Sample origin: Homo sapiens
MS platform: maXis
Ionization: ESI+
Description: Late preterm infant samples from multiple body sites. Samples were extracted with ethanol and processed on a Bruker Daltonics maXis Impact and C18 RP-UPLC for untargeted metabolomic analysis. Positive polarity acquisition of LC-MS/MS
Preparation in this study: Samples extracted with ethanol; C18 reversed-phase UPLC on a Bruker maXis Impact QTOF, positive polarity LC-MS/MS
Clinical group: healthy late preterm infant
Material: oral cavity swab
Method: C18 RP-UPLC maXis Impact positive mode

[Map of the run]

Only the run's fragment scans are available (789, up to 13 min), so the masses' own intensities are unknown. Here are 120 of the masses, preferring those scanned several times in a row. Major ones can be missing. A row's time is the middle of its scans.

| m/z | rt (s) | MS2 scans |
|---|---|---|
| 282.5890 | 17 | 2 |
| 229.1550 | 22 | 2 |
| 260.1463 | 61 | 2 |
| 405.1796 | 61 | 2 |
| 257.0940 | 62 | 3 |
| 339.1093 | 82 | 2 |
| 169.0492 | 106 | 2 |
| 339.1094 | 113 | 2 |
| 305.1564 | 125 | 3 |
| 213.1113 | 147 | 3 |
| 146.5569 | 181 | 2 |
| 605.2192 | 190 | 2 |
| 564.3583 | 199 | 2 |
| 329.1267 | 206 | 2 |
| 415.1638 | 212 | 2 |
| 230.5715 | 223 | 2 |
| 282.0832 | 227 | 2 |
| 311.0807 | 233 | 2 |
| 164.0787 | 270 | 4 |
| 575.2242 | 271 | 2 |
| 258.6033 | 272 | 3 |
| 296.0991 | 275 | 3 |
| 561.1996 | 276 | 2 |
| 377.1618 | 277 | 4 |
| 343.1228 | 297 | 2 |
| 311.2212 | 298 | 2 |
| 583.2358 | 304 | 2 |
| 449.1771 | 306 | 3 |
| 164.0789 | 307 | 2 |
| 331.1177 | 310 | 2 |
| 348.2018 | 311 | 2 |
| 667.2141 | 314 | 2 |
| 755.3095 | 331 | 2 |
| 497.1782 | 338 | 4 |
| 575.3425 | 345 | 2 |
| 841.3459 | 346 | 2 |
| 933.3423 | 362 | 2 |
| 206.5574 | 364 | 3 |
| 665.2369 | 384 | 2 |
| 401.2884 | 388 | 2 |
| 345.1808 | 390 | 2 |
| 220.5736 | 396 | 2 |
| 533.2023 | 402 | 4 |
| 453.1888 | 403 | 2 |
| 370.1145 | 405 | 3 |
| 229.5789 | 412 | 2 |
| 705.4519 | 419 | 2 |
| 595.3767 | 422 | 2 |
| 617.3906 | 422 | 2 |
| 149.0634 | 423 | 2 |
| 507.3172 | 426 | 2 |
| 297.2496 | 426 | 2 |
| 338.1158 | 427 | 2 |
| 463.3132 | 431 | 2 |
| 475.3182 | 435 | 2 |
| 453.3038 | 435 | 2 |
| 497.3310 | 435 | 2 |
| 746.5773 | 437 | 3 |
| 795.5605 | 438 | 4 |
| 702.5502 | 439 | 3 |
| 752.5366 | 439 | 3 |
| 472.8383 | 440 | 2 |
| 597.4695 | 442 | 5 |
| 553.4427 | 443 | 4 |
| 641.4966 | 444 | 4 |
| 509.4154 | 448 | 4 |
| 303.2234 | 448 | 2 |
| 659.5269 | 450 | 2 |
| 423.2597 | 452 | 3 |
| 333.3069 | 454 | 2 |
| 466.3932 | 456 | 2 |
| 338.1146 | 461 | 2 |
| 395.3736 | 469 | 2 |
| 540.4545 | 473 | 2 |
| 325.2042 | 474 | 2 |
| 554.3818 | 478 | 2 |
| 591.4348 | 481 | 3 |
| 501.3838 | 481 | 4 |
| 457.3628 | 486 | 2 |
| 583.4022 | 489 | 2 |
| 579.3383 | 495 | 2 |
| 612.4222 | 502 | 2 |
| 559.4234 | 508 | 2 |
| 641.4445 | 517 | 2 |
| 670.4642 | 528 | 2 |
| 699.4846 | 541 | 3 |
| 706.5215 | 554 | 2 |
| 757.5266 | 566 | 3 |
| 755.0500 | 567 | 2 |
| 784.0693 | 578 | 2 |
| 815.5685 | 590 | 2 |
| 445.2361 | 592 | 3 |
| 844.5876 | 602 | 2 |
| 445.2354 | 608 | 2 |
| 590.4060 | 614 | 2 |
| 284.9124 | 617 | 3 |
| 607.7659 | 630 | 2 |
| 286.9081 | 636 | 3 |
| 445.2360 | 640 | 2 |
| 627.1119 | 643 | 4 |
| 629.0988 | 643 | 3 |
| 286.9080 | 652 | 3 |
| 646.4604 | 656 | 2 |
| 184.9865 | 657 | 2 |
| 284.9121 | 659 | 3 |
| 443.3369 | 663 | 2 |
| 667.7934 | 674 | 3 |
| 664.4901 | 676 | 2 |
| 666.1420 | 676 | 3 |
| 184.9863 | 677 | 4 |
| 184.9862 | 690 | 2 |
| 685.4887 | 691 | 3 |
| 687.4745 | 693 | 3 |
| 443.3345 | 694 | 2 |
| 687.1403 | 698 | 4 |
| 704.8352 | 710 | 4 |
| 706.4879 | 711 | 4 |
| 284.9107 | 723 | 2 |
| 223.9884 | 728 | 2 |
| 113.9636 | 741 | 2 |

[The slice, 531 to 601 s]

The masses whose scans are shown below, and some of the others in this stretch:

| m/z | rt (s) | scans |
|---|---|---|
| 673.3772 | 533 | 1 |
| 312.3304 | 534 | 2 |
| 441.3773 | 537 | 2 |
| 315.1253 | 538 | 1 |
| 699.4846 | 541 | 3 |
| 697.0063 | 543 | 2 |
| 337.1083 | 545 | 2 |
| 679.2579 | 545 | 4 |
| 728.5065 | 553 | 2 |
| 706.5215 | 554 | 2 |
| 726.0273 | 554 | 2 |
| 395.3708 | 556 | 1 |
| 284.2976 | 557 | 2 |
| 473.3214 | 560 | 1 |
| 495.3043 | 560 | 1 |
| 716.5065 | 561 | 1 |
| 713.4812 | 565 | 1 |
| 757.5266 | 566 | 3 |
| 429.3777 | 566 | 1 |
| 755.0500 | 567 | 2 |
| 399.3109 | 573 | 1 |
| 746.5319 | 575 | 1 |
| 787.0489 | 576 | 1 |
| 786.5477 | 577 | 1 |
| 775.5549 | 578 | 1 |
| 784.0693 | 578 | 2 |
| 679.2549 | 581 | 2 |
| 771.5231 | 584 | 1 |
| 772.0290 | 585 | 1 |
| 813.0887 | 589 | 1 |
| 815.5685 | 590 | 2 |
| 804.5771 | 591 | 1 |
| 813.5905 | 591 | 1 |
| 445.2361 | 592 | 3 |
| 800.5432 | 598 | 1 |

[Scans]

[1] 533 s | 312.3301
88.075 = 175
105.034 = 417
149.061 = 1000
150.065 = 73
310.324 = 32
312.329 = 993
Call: Ion formula C20H42NO+; adduct and structure open. A better scan would help confirm this.

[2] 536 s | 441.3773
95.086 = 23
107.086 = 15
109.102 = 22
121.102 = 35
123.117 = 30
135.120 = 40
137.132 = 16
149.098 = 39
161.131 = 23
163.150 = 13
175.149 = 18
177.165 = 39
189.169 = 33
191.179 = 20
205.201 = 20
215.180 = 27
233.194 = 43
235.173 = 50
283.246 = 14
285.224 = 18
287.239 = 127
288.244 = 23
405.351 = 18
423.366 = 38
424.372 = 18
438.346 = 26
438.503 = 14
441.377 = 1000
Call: Likely 11-oxo-alpha-amyrin, CC1CCC2(C)CCC3(C)C(=CC(=O)C4C5(C)CCC(O)C(C)(C)C5CCC43C)C2C1C (C30H48O2, [M+H]+).
Annotated peaks:
- m/z 95.086 C7H11+
- m/z 107.086 C8H11+
- m/z 109.102 C8H13+
- m/z 121.102 C9H13+
- m/z 123.117 C9H15+
- m/z 137.132 C10H17+
- m/z 149.098 C10H13O+
- m/z 161.131 C12H17+
- m/z 163.150 C12H19+
- m/z 175.149 C13H19+
- m/z 177.165 C13H21+
- m/z 191.179 C14H23+
- m/z 215.180 C16H23+
- m/z 283.246 C21H31+
- m/z 285.224 C20H29O+
- m/z 287.239 C20H31O+
- m/z 405.351 C30H45+ loss of 2 H2O
- m/z 423.366 C30H47O+ loss of H2O
- m/z 441.377 C30H49O2+ (precursor)
Candidates for C30H48O2 [M+H]+, with the chance of each:
- 11-oxo-alpha-amyrin, CC1CCC2(C)CCC3(C)C(=CC(=O)C4C5(C)CCC(O)C(C)(C)C5CCC43C)C2C1C 0.70
- 11-oxo-beta-amyrin, CC1(C)CCC2(C)CCC3(C)C(=CC(=O)C4C5(C)CCC(O)C(C)(C)C5CCC43C)C2C1 0.16
- something else 0.14

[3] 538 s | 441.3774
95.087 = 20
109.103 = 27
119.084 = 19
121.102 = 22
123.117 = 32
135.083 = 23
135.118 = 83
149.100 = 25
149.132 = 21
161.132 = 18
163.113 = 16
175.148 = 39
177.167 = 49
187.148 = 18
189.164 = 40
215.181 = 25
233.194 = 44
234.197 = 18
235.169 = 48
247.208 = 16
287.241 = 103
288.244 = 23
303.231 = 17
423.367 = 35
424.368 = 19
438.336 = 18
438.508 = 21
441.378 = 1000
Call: Ion formula C30H49O2+; adduct and structure open. Class: Prenol lipids.
Annotated peaks:
- m/z 95.087 C7H11+
- m/z 109.103 C8H13+
- m/z 119.084 C9H11+
- m/z 121.102 C9H13+
- m/z 123.117 C9H15+
- m/z 135.118 C10H15+
- m/z 149.132 C11H17+
- m/z 161.132 C12H17+
- m/z 163.113 C11H15O+
- m/z 175.148 C13H19+
- m/z 187.148 C14H19+
- m/z 189.164 C14H21+
- m/z 215.181 C16H23+
- m/z 235.169 C15H23O2+
- m/z 247.208 C17H27O+
- m/z 303.231 C20H31O2+
- m/z 423.367 C30H47O+ loss of H2O
- m/z 441.378 C30H49O2+ (precursor)

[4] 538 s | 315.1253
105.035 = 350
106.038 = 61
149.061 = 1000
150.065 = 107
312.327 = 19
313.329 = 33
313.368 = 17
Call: [M+H]+ of C18H18O5; probably Diethylene glycol dibenzoate, O=C(OCCOCCOC(=O)c1ccccc1)c1ccccc1 or a near isomer.
Annotated peaks:
- m/z 105.035 C7H5O+
- m/z 149.061 C9H9O2+
Candidates for C18H18O5 [M+H]+, with the chance of each:
- Diethylene glycol dibenzoate, O=C(OCCOCCOC(=O)c1ccccc1)c1ccccc1 0.45
- something else 0.55

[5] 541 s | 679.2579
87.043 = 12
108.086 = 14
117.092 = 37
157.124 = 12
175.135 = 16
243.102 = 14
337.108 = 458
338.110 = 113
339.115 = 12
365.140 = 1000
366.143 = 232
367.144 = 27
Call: Ranked ion formulas (unconfirmed): C31H44NaO15+ 0.14; C28H43N2O17+ 0.11.

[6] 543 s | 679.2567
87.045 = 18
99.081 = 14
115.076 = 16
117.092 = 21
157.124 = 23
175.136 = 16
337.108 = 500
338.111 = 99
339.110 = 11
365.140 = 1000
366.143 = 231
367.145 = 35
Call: Ranked ion formulas (unconfirmed): C33H43O15+ 0.36.

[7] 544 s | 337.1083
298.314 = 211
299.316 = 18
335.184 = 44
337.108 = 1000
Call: Ion formula probably C18H18NaO5+. A better scan would help confirm this.

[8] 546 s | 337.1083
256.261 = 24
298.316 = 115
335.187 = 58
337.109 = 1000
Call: Ion formula probably C18H18NaO5+. A better scan would help confirm this.

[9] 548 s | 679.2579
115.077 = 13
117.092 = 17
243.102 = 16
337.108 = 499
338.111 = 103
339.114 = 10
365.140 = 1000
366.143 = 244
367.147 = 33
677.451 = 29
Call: Ranked ion formulas (unconfirmed): C33H43O15+ 0.28; C31H44NaO15+ 0.09.

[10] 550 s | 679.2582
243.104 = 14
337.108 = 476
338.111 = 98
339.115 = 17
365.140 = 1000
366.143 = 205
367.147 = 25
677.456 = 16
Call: Ranked ion formulas (unconfirmed): C33H43O15+ 0.32.

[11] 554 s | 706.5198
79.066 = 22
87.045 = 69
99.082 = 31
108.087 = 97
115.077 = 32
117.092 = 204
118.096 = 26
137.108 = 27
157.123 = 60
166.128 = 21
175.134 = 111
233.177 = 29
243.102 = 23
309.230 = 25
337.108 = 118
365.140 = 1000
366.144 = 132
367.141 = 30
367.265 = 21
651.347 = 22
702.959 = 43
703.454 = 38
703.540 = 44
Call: Ion formula probably C41H73NO6P+. Another ion of the same compound would help confirm this.

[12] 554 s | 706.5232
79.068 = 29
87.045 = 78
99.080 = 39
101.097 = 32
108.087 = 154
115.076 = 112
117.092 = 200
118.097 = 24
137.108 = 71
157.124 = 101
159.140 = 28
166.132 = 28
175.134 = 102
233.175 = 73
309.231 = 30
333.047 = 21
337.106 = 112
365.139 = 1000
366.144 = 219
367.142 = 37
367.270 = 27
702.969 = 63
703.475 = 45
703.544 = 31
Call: Fragments with one fitting formula: 157.124 C9H17O2+, 87.045 C4H7O2+.

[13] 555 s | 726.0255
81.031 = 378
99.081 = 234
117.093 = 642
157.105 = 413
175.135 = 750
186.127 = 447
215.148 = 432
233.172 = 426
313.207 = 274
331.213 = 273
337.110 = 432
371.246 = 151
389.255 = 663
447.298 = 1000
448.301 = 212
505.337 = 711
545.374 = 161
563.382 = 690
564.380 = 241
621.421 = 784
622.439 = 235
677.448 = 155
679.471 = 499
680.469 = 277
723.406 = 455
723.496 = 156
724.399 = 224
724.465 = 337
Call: Fragments with one fitting formula: 117.093 C6H13O2+.

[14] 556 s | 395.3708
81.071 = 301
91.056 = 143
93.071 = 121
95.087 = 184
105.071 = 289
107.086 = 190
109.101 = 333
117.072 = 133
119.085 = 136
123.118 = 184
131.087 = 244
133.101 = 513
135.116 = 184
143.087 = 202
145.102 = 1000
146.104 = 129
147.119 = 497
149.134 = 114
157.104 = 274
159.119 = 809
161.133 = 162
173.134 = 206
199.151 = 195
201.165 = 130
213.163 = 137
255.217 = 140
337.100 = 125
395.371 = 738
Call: C29H47+; most likely C29H50O2 as [M+H-2H2O]+. No structure assigned. Class: Steroids and steroid derivatives.
Annotated peaks:
- m/z 81.071 C6H9+
- m/z 91.056 C7H7+
- m/z 93.071 C7H9+
- m/z 95.087 C7H11+
- m/z 105.071 C8H9+
- m/z 107.086 C8H11+
- m/z 109.101 C8H13+
- m/z 119.085 C9H11+
- m/z 123.118 C9H15+
- m/z 131.087 C10H11+
- m/z 133.101 C10H13+
- m/z 135.116 C10H15+
- m/z 143.087 C11H11+
- m/z 145.102 C11H13+
- m/z 147.119 C11H15+
- m/z 149.134 C11H17+
- m/z 161.133 C12H17+
- m/z 173.134 C13H17+
- m/z 201.165 C15H21+
- m/z 213.163 C16H21+
- m/z 395.371 C29H47+ (precursor)

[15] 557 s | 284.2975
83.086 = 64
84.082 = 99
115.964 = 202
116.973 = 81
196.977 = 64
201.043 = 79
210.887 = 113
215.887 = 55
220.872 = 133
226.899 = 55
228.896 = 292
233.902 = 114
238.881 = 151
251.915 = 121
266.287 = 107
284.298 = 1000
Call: Ion formula probably C18H38NO+. A better scan would help confirm this. Some main peaks are unassigned, so the spectrum may be mixed.

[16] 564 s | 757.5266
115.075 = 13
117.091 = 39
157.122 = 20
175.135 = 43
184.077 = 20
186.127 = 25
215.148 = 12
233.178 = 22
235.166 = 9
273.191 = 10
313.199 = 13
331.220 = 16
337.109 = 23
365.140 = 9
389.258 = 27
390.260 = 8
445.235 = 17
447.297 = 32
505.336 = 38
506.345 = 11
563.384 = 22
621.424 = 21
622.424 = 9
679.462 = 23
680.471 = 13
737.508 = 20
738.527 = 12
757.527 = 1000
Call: Ion formula probably C42H75N2NaO6P+. Another ion of the same compound would help confirm this.
Annotated peaks:
- m/z 115.075 C6H11O2+
- m/z 117.091 C6H13O2+
- m/z 157.122 C9H17O2+
- m/z 184.077 C12H10NO+
- m/z 273.191 C15H26N2NaO+
- m/z 757.527 C42H75N2NaO6P+ (precursor)

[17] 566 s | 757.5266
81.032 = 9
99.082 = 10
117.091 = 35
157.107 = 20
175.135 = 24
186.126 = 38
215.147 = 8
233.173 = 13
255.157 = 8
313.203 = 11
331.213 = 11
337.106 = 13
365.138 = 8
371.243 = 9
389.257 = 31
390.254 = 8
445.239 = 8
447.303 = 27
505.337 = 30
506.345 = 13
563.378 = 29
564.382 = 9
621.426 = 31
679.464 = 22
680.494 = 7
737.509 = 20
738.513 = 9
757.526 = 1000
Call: Ion formula probably C42H75N2NaO6P+. Another ion of the same compound would help confirm this.
Annotated peaks:
- m/z 99.082 C6H11O+
- m/z 117.091 C6H13O2+
- m/z 757.526 C42H75N2NaO6P+ (precursor)

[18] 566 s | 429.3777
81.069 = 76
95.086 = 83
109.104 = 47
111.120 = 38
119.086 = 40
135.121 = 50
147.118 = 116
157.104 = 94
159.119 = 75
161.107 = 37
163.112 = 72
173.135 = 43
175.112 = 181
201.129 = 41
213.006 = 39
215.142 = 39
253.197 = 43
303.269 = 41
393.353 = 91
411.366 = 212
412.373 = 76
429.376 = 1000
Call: C29H49O2+; most likely C29H48O2 as [M+H]+. No structure assigned. Class: Steroids and steroid derivatives. A better scan would help confirm this.
Annotated peaks:
- m/z 81.069 C6H9+
- m/z 95.086 C7H11+
- m/z 119.086 C9H11+
- m/z 147.118 C11H15+
- m/z 163.112 C11H15O+
- m/z 175.112 C12H15O+
- m/z 201.129 C14H17O+
- m/z 215.142 C15H19O+
- m/z 303.269 C21H35O+
- m/z 393.353 C29H45+ loss of 2 H2O
- m/z 411.366 C29H47O+ loss of H2O
- m/z 429.376 C29H49O2+ (precursor)
Candidates for C29H48O2 [M+H]+, with the chance of each:
- CCC(CCC(C)C1CCC2C3C(=O)C=C4CC(O)CCC4(C)C3CCC12C)C(C)C 0.36
- CCC(CCC(C)C1CCC2C3C(C=O)=C4CC(O)CCC4(C)C3CCC12C)C(C)C 0.07
- CCC(CCC(C)C1CCC2C3C(=O)C(=O)C4CCCCC4(C)C3CCC12C)C(C)C 0.03
- 1alpha-Hydroxyvitamin D5, C=C1C(=CC=C2CCCC3(C)C2CCC3C(C)CCC(CC)C(C)C)CC(O)CC1O 0.03
- something else 0.51

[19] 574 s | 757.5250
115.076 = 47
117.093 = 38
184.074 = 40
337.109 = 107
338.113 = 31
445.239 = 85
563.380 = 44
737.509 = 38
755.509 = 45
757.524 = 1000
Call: Ion formula probably C42H75N2NaO6P+. Another ion of the same compound would help confirm this.

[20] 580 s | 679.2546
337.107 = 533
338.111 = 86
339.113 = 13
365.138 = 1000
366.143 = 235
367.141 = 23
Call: Ranked ion formulas (unconfirmed): C40H39O10+ 0.17.

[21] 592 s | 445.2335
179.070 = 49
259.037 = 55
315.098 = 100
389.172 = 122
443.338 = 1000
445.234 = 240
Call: Ion formula probably C20H39NaO7P+. Some main peaks are unassigned, so the spectrum may be mixed.

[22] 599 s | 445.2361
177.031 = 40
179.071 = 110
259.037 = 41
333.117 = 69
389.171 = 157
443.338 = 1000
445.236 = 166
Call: Ion formula probably C20H39NaO7P+. A better scan would help confirm this. Some main peaks are unassigned, so the spectrum may be mixed.

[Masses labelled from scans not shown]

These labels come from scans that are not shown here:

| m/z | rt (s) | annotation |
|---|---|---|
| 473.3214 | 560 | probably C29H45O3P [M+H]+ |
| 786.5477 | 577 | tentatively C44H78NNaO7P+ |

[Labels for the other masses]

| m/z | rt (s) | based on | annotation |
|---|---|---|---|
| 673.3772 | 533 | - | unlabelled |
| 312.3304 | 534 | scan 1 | probably C20H42NO+ |
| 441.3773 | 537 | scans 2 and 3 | likely 11-oxo-alpha-amyrin, C30H48O2 [M+H]+ |
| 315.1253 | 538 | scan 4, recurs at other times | likely Diethylene glycol dibenzoate or an isomer, C18H18O5 [M+H]+, usually a lab contaminant (perhaps background, or a peak's tail) |
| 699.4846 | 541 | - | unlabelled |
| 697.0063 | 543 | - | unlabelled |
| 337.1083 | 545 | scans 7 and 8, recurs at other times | tentatively C18H18NaO5+ (perhaps background, or a peak's tail) |
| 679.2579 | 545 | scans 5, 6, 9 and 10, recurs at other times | unlabelled (perhaps background, or a peak's tail) |
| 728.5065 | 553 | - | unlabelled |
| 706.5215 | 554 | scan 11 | tentatively C41H73NO6P+ |
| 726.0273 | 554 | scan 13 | unlabelled |
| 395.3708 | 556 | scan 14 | probably C29H50O2 [M+H-2H2O]+ |
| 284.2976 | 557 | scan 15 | tentatively C18H38NO+ (the spectrum may be mixed) |
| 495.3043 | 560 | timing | probably [M+Na]+ of the molecule that gives 473.3214 (C29H45O3P) |
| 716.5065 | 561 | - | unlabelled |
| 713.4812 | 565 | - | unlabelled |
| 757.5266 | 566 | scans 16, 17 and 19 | tentatively C42H75N2NaO6P+ |
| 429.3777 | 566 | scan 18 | probably C29H48O2 [M+H]+ |
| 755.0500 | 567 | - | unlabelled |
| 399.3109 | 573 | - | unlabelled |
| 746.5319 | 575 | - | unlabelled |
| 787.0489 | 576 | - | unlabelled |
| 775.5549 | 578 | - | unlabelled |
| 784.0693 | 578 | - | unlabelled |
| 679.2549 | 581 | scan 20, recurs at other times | unlabelled (perhaps background, or a peak's tail) |
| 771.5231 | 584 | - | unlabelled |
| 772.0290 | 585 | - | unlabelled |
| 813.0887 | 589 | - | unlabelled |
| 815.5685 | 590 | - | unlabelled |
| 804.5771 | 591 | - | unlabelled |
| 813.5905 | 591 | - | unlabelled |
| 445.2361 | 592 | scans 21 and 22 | tentatively C20H39NaO7P+ (the spectrum may be mixed) |
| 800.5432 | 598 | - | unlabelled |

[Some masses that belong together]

- At 560 s, 2 masses probably come from one molecule, C29H45O3P: 473.3214 [M+H]+ and 495.3043 [M+Na]+.